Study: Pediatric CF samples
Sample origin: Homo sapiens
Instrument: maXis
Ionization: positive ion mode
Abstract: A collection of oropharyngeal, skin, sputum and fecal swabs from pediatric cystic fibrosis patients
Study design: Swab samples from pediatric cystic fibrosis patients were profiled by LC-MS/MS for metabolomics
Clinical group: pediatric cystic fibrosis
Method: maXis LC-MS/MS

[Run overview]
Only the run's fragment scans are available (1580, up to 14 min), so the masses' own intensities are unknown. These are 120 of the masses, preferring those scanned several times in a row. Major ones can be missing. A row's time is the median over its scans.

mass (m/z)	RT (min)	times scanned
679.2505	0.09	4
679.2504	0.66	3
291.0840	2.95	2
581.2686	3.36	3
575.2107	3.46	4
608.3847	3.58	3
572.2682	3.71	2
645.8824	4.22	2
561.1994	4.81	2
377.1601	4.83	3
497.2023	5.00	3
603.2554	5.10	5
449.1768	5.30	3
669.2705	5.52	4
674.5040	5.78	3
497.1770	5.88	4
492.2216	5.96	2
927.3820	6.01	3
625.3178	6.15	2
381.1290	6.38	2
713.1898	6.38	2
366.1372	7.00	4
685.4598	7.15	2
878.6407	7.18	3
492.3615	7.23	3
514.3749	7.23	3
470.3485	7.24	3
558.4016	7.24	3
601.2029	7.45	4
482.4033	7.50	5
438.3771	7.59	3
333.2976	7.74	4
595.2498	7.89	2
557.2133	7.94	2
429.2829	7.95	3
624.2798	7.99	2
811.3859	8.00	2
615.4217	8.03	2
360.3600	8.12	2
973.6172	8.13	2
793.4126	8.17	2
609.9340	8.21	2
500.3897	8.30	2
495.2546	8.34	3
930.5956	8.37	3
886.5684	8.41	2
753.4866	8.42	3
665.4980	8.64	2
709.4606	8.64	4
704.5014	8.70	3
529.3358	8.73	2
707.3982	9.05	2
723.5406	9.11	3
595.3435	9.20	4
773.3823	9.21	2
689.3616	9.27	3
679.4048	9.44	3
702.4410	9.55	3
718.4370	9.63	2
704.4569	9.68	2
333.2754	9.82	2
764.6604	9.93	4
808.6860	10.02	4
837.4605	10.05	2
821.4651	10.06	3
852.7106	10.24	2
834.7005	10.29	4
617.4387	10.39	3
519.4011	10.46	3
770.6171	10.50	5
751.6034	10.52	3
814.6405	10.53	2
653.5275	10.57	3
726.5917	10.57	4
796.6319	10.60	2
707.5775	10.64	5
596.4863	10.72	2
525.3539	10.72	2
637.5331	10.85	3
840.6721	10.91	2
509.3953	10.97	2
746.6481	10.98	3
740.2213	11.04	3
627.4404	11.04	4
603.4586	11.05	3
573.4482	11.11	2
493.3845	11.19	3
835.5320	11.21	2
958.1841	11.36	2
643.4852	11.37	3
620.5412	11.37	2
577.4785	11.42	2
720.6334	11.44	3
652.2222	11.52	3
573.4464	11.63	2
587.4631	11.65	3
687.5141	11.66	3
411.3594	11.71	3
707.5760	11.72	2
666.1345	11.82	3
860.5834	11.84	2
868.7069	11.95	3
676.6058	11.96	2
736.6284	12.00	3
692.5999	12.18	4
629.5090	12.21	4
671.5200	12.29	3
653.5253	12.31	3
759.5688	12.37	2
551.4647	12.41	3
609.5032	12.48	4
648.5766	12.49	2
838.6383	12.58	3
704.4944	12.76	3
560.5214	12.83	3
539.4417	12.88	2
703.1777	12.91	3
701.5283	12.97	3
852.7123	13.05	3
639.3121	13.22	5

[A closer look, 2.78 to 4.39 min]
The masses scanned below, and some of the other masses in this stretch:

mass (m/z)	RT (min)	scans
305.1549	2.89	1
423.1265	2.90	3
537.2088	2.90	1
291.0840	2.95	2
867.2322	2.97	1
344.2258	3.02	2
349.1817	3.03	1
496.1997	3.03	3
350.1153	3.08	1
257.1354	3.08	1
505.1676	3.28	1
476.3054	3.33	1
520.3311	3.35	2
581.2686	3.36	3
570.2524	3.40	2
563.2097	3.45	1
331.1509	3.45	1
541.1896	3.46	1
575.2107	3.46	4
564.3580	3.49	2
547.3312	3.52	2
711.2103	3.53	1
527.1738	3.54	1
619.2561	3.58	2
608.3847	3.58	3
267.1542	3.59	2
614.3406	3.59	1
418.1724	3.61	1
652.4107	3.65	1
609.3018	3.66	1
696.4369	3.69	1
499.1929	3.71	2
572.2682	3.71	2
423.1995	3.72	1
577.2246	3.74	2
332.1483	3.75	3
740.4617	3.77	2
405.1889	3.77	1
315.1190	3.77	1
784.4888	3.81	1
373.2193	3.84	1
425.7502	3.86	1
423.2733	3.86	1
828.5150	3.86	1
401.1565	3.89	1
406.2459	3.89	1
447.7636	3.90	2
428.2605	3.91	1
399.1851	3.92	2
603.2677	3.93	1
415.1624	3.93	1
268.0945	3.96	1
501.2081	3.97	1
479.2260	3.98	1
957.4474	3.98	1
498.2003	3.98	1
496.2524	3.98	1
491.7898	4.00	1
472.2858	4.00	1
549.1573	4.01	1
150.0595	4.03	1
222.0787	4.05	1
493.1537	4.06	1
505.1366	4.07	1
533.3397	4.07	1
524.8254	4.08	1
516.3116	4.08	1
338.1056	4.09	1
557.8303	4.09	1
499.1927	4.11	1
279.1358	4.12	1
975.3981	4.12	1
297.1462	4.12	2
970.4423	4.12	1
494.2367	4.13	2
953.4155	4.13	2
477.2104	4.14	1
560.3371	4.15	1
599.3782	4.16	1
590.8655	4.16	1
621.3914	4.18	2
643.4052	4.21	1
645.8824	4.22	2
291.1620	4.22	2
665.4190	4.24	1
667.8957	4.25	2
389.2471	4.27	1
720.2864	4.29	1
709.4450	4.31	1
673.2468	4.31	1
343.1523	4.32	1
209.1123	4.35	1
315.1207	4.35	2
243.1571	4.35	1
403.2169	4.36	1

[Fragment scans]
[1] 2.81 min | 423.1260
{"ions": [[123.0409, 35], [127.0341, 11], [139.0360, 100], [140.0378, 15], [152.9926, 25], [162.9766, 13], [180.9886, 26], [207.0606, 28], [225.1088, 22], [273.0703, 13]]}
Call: Tentative composition C20H23O10+. Some main peaks are unassigned, so the spectrum may be mixed.

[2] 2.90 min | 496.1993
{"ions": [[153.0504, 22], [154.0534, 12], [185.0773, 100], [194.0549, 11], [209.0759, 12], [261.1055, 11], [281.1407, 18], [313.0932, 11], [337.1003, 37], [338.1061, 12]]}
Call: Tentative composition C20H34NO13+. This scan alone may not settle the call. Some main peaks are unassigned, so the spectrum may be mixed.

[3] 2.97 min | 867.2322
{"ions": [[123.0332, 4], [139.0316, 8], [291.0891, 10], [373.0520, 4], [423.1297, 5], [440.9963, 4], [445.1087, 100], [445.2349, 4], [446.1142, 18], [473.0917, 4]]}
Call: Tentative composition C40H44NaO20+. This scan alone may not settle the call.
Peak assignments: m/z 445.1087 C20H22NaO10+

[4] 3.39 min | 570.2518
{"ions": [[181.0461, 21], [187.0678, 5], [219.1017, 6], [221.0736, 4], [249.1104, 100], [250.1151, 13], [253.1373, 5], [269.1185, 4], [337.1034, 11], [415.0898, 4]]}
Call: Ion C27H40NO12+, likely [M+NH4]+ of C27H36O12; structure open. Likely class: Lignan glycosides.
Peak assignments: m/z 219.1017 C13H15O3+; m/z 249.1104 C14H17O4+
Structure candidates for C27H36O12 [M+NH4]+, most likely first: Lyoniside, COc1cc(C2c3c(cc(OC)c(O)c3OC)CC(CO)C2COC2OCC(O)C(O)C2O)cc(OC)c1O: 13%; COc1cc(C2c3c(cc(OC)c(OC4OCC(O)C(O)C4O)c3OC)CC(CO)C2CO)cc(OC)c1O: 7%; COc1cc(C2c3c(cc(OC)c(O)c3OC)CC(COC3C(O)OCC(O)C3O)C2CO)cc(OC)c1O: 5%; not listed: 75%

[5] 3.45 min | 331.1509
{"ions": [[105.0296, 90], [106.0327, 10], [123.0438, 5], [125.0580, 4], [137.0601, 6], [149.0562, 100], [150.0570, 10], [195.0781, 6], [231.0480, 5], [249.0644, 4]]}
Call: Tentative composition C19H23O5+. This scan alone may not settle the call. Some main peaks are unassigned, so the spectrum may be mixed.

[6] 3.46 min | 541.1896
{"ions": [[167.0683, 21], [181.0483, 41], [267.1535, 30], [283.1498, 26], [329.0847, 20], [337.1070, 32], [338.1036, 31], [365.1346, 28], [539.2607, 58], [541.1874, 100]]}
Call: Tentative composition C25H33O13+. The call may need more than this one scan.

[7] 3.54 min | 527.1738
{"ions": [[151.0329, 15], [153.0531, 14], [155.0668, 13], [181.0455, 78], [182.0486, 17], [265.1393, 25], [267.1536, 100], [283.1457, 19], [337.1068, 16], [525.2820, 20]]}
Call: No confident formula. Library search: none.

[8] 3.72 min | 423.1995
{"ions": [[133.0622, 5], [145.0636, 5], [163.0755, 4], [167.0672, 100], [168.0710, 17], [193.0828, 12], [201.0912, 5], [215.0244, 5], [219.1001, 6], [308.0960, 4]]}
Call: The ion is C22H31O8+. This scan alone may not settle the call. Some main peaks are unassigned, so the spectrum may be mixed.

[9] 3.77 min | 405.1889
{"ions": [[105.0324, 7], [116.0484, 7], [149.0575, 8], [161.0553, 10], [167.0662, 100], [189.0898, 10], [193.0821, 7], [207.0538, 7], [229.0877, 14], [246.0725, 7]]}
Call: Tentative composition C22H29O7+. This ion alone may not settle the call. Some main peaks are unassigned, so the spectrum may be mixed.

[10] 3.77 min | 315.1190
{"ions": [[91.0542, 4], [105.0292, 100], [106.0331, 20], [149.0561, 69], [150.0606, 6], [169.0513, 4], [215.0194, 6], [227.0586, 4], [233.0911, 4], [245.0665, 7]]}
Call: Tentative composition C16H20NaO5+. This scan alone may not settle the call. Some main peaks are unassigned, so the spectrum may be mixed.

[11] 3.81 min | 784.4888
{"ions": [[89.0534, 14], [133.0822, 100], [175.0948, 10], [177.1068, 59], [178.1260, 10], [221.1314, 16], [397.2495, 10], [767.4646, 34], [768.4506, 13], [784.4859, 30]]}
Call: Tentative composition C34H74NO18+. This scan alone may not settle the call. Some main peaks are unassigned, so the spectrum may be mixed.

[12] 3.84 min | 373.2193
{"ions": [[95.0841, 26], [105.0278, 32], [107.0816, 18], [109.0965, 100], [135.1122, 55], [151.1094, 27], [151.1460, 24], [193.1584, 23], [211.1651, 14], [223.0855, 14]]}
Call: The ion is C19H33O7+. This scan alone may not settle the call. Some main peaks are unassigned, so the spectrum may be mixed.

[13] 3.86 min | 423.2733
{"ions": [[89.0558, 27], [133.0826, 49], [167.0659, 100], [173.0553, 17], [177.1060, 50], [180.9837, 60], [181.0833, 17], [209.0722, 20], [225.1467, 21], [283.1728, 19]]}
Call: Tentative composition C24H39O6+. This scan alone may not settle the call. Some main peaks are unassigned, so the spectrum may be mixed.

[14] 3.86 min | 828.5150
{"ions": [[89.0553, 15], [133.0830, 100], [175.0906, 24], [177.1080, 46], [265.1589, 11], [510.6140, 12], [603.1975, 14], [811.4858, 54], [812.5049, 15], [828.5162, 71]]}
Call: Tentative composition C36H78NO19+. Some main peaks are unassigned, so the spectrum may be mixed.

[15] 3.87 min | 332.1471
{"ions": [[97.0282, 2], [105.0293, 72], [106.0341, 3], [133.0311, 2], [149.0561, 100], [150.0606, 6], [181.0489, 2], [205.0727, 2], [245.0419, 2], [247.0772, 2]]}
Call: Tentative composition C18H22NO5+. This scan alone may not settle the call. Some main peaks are unassigned, so the spectrum may be mixed.

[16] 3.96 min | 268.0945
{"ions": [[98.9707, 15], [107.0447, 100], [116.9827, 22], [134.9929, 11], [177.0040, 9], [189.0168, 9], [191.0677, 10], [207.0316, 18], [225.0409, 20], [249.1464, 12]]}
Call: Tentative composition C16H14NO3+. This scan alone may not settle the call. Some main peaks are unassigned, so the spectrum may be mixed.

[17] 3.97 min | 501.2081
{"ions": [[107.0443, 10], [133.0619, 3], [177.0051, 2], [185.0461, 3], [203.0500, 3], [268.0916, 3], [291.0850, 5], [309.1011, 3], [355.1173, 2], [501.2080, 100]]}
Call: Tentative composition C25H34NaO9+. This scan alone may not settle the call.

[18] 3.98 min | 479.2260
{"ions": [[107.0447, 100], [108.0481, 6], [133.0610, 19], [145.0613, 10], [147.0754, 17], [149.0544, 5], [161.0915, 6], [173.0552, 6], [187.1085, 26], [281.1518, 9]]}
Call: The ion is C25H35O9+. This scan alone may not settle the call. Some main peaks are unassigned, so the spectrum may be mixed.

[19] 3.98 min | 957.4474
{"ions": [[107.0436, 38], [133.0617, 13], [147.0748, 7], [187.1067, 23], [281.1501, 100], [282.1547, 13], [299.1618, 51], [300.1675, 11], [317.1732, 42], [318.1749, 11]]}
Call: The ion is C50H69O18+. Some main peaks are unassigned, so the spectrum may be mixed.

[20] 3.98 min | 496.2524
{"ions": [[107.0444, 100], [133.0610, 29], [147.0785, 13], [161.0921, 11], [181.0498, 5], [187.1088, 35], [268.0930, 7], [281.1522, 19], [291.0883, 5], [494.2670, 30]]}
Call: The ion is C25H38NO9+. This scan alone may not settle the call. Some main peaks are unassigned, so the spectrum may be mixed.

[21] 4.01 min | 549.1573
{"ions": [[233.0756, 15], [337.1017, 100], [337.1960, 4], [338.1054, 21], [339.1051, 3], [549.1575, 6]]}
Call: The ion is C24H30NaO13+. This ion alone may not settle the call.

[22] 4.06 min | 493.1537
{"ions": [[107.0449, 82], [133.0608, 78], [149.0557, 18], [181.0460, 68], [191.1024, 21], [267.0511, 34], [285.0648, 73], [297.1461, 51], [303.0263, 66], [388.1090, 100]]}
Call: No confident formula. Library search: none.

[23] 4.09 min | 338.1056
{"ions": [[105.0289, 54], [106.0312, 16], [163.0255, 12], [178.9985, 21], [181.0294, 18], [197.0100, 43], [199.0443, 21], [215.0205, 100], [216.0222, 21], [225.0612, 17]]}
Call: No confident formula. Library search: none.

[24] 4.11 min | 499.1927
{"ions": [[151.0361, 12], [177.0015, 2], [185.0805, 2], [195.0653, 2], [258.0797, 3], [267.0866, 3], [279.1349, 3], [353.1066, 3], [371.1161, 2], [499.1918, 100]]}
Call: Tentative composition C25H32NaO9+. This ion alone may not settle the call.
Peak assignments: m/z 151.0361 C6H8NaO3+; m/z 177.0015 C5H5O7+; m/z 185.0805 C9H13O4+; m/z 195.0653 C10H11O4+; m/z 267.0866 C13H15O6+; m/z 279.1349 C17H20NaO2+; m/z 499.1918 C25H32NaO9+ (precursor)

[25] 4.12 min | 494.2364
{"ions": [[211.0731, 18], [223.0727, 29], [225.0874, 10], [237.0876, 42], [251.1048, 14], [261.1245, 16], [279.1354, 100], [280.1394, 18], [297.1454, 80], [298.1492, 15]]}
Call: The ion is C25H36NO9+. This scan alone may not settle the call. Some main peaks are unassigned, so the spectrum may be mixed.

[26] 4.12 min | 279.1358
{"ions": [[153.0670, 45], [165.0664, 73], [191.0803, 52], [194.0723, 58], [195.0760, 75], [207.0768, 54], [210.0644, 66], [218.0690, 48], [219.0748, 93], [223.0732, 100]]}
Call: Losses from the precursor: C4H8 to 223.0732. No confident formula. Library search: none.

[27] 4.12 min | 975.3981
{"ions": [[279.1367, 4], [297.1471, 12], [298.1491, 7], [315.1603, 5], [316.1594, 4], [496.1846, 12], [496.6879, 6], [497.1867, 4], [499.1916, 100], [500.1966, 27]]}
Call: Tentative composition C50H64NaO18+. This ion alone may not settle the call.
Peak assignments: m/z 297.1471 C19H21O3+

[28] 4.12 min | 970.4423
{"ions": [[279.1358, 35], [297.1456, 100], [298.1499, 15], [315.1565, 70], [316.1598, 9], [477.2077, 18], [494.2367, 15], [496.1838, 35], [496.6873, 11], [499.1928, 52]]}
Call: Ion C50H68NO18+, likely [2M+NH4]+ of C25H32O9; structure open. This ion alone may not settle the call.
Peak assignments: m/z 279.1358 C19H19O2+; m/z 315.1565 C19H23O4+; m/z 477.2077 C35H27NO+•; m/z 494.2367 C25H36NO9+; m/z 496.1838 C16H34NO16+; m/z 499.1928 C27H31O9+

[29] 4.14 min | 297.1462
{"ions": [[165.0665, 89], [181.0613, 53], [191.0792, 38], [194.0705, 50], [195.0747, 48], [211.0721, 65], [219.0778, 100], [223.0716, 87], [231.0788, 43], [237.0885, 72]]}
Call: Tentative composition C19H21O3+. This scan alone may not settle the call. Some main peaks are unassigned, so the spectrum may be mixed.

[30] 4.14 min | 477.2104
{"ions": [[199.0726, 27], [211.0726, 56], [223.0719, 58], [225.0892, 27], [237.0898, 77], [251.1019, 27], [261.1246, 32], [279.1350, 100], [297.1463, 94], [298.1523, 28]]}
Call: Appears at about the same time as scan 28, and the two masses fit one molecule, C25H32O9, as [2M+NH4]+ there and [M+H]+ here. So this ion is probably C25H33O9+.

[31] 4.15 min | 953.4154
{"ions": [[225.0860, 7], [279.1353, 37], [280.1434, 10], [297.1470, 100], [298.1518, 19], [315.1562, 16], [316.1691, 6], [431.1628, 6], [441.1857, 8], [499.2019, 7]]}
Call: Comes out with scan 28, and together they fit one molecule, C25H32O9, as [2M+NH4]+ there and [2M+H]+ here. So this ion is probably C50H65O18+.
Peak assignments: m/z 297.1470 C19H21O3+; m/z 431.1628 C30H23O3+; m/z 441.1857 C32H25O2+
Structure candidates for C25H32O9 [2M+H]+, most likely first: OCC1OC(OC2CCc3ccc(O)c(c3)-c3cc(ccc3O)CCC(O)C2)C(O)C(O)C1O: 19%; not listed: 81%

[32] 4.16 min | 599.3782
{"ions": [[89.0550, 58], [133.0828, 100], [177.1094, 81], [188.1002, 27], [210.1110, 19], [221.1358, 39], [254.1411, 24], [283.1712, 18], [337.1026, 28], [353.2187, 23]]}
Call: Tentative composition C32H55O10+. This scan alone may not settle the call. Some main peaks are unassigned, so the spectrum may be mixed.

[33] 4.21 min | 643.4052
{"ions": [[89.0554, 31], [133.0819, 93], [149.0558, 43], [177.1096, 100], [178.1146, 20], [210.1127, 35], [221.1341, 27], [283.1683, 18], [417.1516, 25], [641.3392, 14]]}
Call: Tentative composition C34H59O11+. This scan alone may not settle the call. Some main peaks are unassigned, so the spectrum may be mixed.

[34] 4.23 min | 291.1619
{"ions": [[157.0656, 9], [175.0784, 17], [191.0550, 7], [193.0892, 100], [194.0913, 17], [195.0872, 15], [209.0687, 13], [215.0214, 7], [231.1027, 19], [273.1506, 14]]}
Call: Losses from the precursor: H2O to 273.1506. Tentative formulas, best first: C14H27O4S+, score 0.28. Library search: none.

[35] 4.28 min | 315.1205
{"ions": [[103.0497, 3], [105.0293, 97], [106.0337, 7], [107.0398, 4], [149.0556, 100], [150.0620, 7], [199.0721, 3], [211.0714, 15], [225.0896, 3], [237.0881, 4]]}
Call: The ion is C18H19O5+. This scan alone may not settle the call. Some main peaks are unassigned, so the spectrum may be mixed.

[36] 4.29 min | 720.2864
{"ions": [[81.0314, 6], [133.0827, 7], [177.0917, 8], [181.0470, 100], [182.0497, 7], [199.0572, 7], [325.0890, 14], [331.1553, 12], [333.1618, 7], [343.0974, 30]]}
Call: Tentative composition C35H46NO15+. This scan alone may not settle the call. Some main peaks are unassigned, so the spectrum may be mixed.

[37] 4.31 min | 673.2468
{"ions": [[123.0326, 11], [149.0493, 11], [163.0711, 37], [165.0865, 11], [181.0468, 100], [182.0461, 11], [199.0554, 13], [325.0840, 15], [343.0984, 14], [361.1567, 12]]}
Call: Tentative composition C34H41O14+. This scan alone may not settle the call. Some main peaks are unassigned, so the spectrum may be mixed.

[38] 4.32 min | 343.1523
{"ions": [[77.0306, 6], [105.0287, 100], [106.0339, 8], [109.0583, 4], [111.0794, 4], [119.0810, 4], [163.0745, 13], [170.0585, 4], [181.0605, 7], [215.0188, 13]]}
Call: The ion is C20H23O5+. Some main peaks are unassigned, so the spectrum may be mixed.

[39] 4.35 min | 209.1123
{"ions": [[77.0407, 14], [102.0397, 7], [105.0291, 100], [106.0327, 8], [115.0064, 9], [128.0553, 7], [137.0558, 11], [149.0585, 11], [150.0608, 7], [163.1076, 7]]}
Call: Tentative formulas, best first: C7H17N2O5+, score 0.27. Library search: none.

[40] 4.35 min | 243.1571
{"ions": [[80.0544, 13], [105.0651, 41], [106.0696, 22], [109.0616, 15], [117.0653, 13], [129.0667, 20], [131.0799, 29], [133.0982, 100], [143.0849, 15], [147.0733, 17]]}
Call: No confident formula. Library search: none.

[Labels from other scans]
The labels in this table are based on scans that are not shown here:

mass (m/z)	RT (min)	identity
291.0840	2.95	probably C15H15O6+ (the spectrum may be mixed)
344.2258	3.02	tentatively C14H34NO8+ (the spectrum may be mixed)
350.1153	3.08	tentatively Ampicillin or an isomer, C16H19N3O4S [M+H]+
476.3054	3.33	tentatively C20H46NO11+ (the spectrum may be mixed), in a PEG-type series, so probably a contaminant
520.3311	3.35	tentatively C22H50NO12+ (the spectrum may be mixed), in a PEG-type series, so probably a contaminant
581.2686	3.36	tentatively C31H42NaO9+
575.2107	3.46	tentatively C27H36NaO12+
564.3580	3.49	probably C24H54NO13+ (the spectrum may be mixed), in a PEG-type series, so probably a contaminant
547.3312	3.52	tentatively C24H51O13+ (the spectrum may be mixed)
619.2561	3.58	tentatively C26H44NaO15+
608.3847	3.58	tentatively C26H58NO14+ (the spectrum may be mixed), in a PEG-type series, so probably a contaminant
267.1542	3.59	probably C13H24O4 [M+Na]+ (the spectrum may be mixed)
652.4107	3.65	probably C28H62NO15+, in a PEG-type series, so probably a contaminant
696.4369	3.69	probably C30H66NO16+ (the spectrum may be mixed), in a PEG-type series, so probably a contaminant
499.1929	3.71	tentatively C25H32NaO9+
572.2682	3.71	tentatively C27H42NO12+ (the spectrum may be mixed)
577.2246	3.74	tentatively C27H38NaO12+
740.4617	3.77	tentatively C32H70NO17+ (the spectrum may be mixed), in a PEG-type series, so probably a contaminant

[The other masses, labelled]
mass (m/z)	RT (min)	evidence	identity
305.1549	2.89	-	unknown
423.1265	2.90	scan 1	tentatively C20H23O10+ (the spectrum may be mixed)
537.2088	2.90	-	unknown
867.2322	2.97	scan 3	tentatively C40H44NaO20+
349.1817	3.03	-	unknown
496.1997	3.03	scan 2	tentatively C20H34NO13+ (the spectrum may be mixed)
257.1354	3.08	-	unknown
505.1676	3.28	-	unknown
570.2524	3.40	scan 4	probably C27H36O12 [M+NH4]+
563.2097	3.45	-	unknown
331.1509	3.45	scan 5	tentatively C19H23O5+ (the spectrum may be mixed)
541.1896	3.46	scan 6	tentatively C25H33O13+
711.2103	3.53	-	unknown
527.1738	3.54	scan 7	unknown
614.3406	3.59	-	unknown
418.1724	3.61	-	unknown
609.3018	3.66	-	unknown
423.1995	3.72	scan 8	probably C22H31O8+ (the spectrum may be mixed)
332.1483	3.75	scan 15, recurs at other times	tentatively C18H22NO5+ (the spectrum may be mixed) (perhaps background, or a peak's tail)
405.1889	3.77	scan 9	tentatively C22H29O7+ (the spectrum may be mixed)
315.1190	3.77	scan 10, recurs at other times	tentatively C16H20NaO5+ (the spectrum may be mixed) (perhaps background, or a peak's tail)
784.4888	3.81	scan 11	tentatively C34H74NO18+ (the spectrum may be mixed), in a PEG-type series, so probably a contaminant
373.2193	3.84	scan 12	probably C19H33O7+ (the spectrum may be mixed)
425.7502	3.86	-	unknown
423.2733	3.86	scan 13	tentatively C24H39O6+ (the spectrum may be mixed)
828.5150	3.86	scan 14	tentatively C36H78NO19+ (the spectrum may be mixed), in a PEG-type series, so probably a contaminant
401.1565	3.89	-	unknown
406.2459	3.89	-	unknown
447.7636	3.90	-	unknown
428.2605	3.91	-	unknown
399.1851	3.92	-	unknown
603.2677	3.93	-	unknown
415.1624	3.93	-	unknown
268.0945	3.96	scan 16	tentatively C16H14NO3+ (the spectrum may be mixed)
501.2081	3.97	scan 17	tentatively C25H34NaO9+
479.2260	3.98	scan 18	probably C25H35O9+ (the spectrum may be mixed)
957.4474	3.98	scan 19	probably C50H69O18+ (the spectrum may be mixed)
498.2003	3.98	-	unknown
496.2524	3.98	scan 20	probably C25H38NO9+ (the spectrum may be mixed)
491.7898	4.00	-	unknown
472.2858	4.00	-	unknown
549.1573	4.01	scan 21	probably C24H30NaO13+
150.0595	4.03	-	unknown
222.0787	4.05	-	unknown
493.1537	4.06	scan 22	unknown
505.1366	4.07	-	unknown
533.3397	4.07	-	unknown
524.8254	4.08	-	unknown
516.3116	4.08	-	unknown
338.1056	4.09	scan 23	unknown
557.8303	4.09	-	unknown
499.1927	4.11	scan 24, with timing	probably [M+Na]+ of the molecule that gives 970.4423 (C25H32O9)
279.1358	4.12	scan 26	unknown
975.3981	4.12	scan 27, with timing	probably [2M+Na]+ of the molecule that gives 970.4423 (C25H32O9)
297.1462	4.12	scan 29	tentatively C19H21O3+ (the spectrum may be mixed)
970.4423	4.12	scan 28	probably C25H32O9 [2M+NH4]+
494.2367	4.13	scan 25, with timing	probably [M+NH4]+ of the molecule that gives 970.4423 (C25H32O9)
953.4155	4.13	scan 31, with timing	probably [2M+H]+ of the molecule that gives 970.4423 (C25H32O9)
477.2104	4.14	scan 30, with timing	probably [M+H]+ of the molecule that gives 970.4423 (C25H32O9)
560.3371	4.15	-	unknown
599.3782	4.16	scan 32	tentatively C32H55O10+ (the spectrum may be mixed)
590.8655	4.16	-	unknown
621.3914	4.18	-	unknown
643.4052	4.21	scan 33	tentatively C34H59O11+ (the spectrum may be mixed)
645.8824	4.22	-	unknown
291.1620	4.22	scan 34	unknown
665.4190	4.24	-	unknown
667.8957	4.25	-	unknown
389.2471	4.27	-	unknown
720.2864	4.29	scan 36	tentatively C35H46NO15+ (the spectrum may be mixed)
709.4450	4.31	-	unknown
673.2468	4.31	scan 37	tentatively C34H41O14+ (the spectrum may be mixed)
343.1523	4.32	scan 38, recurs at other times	probably C20H23O5+ (the spectrum may be mixed) (perhaps background, or a peak's tail)
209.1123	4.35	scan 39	unknown
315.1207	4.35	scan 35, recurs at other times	probably C18H19O5+ (the spectrum may be mixed) (perhaps background, or a peak's tail)
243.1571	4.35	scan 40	unknown
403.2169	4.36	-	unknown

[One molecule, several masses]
- At 4.12 min, 6 masses probably come from one molecule, C25H32O9: 970.4423 [2M+NH4]+, 477.2104 [M+H]+, 499.1927 [M+Na]+, 494.2367 [M+NH4]+, 953.4155 [2M+H]+ and 975.3981 [2M+Na]+.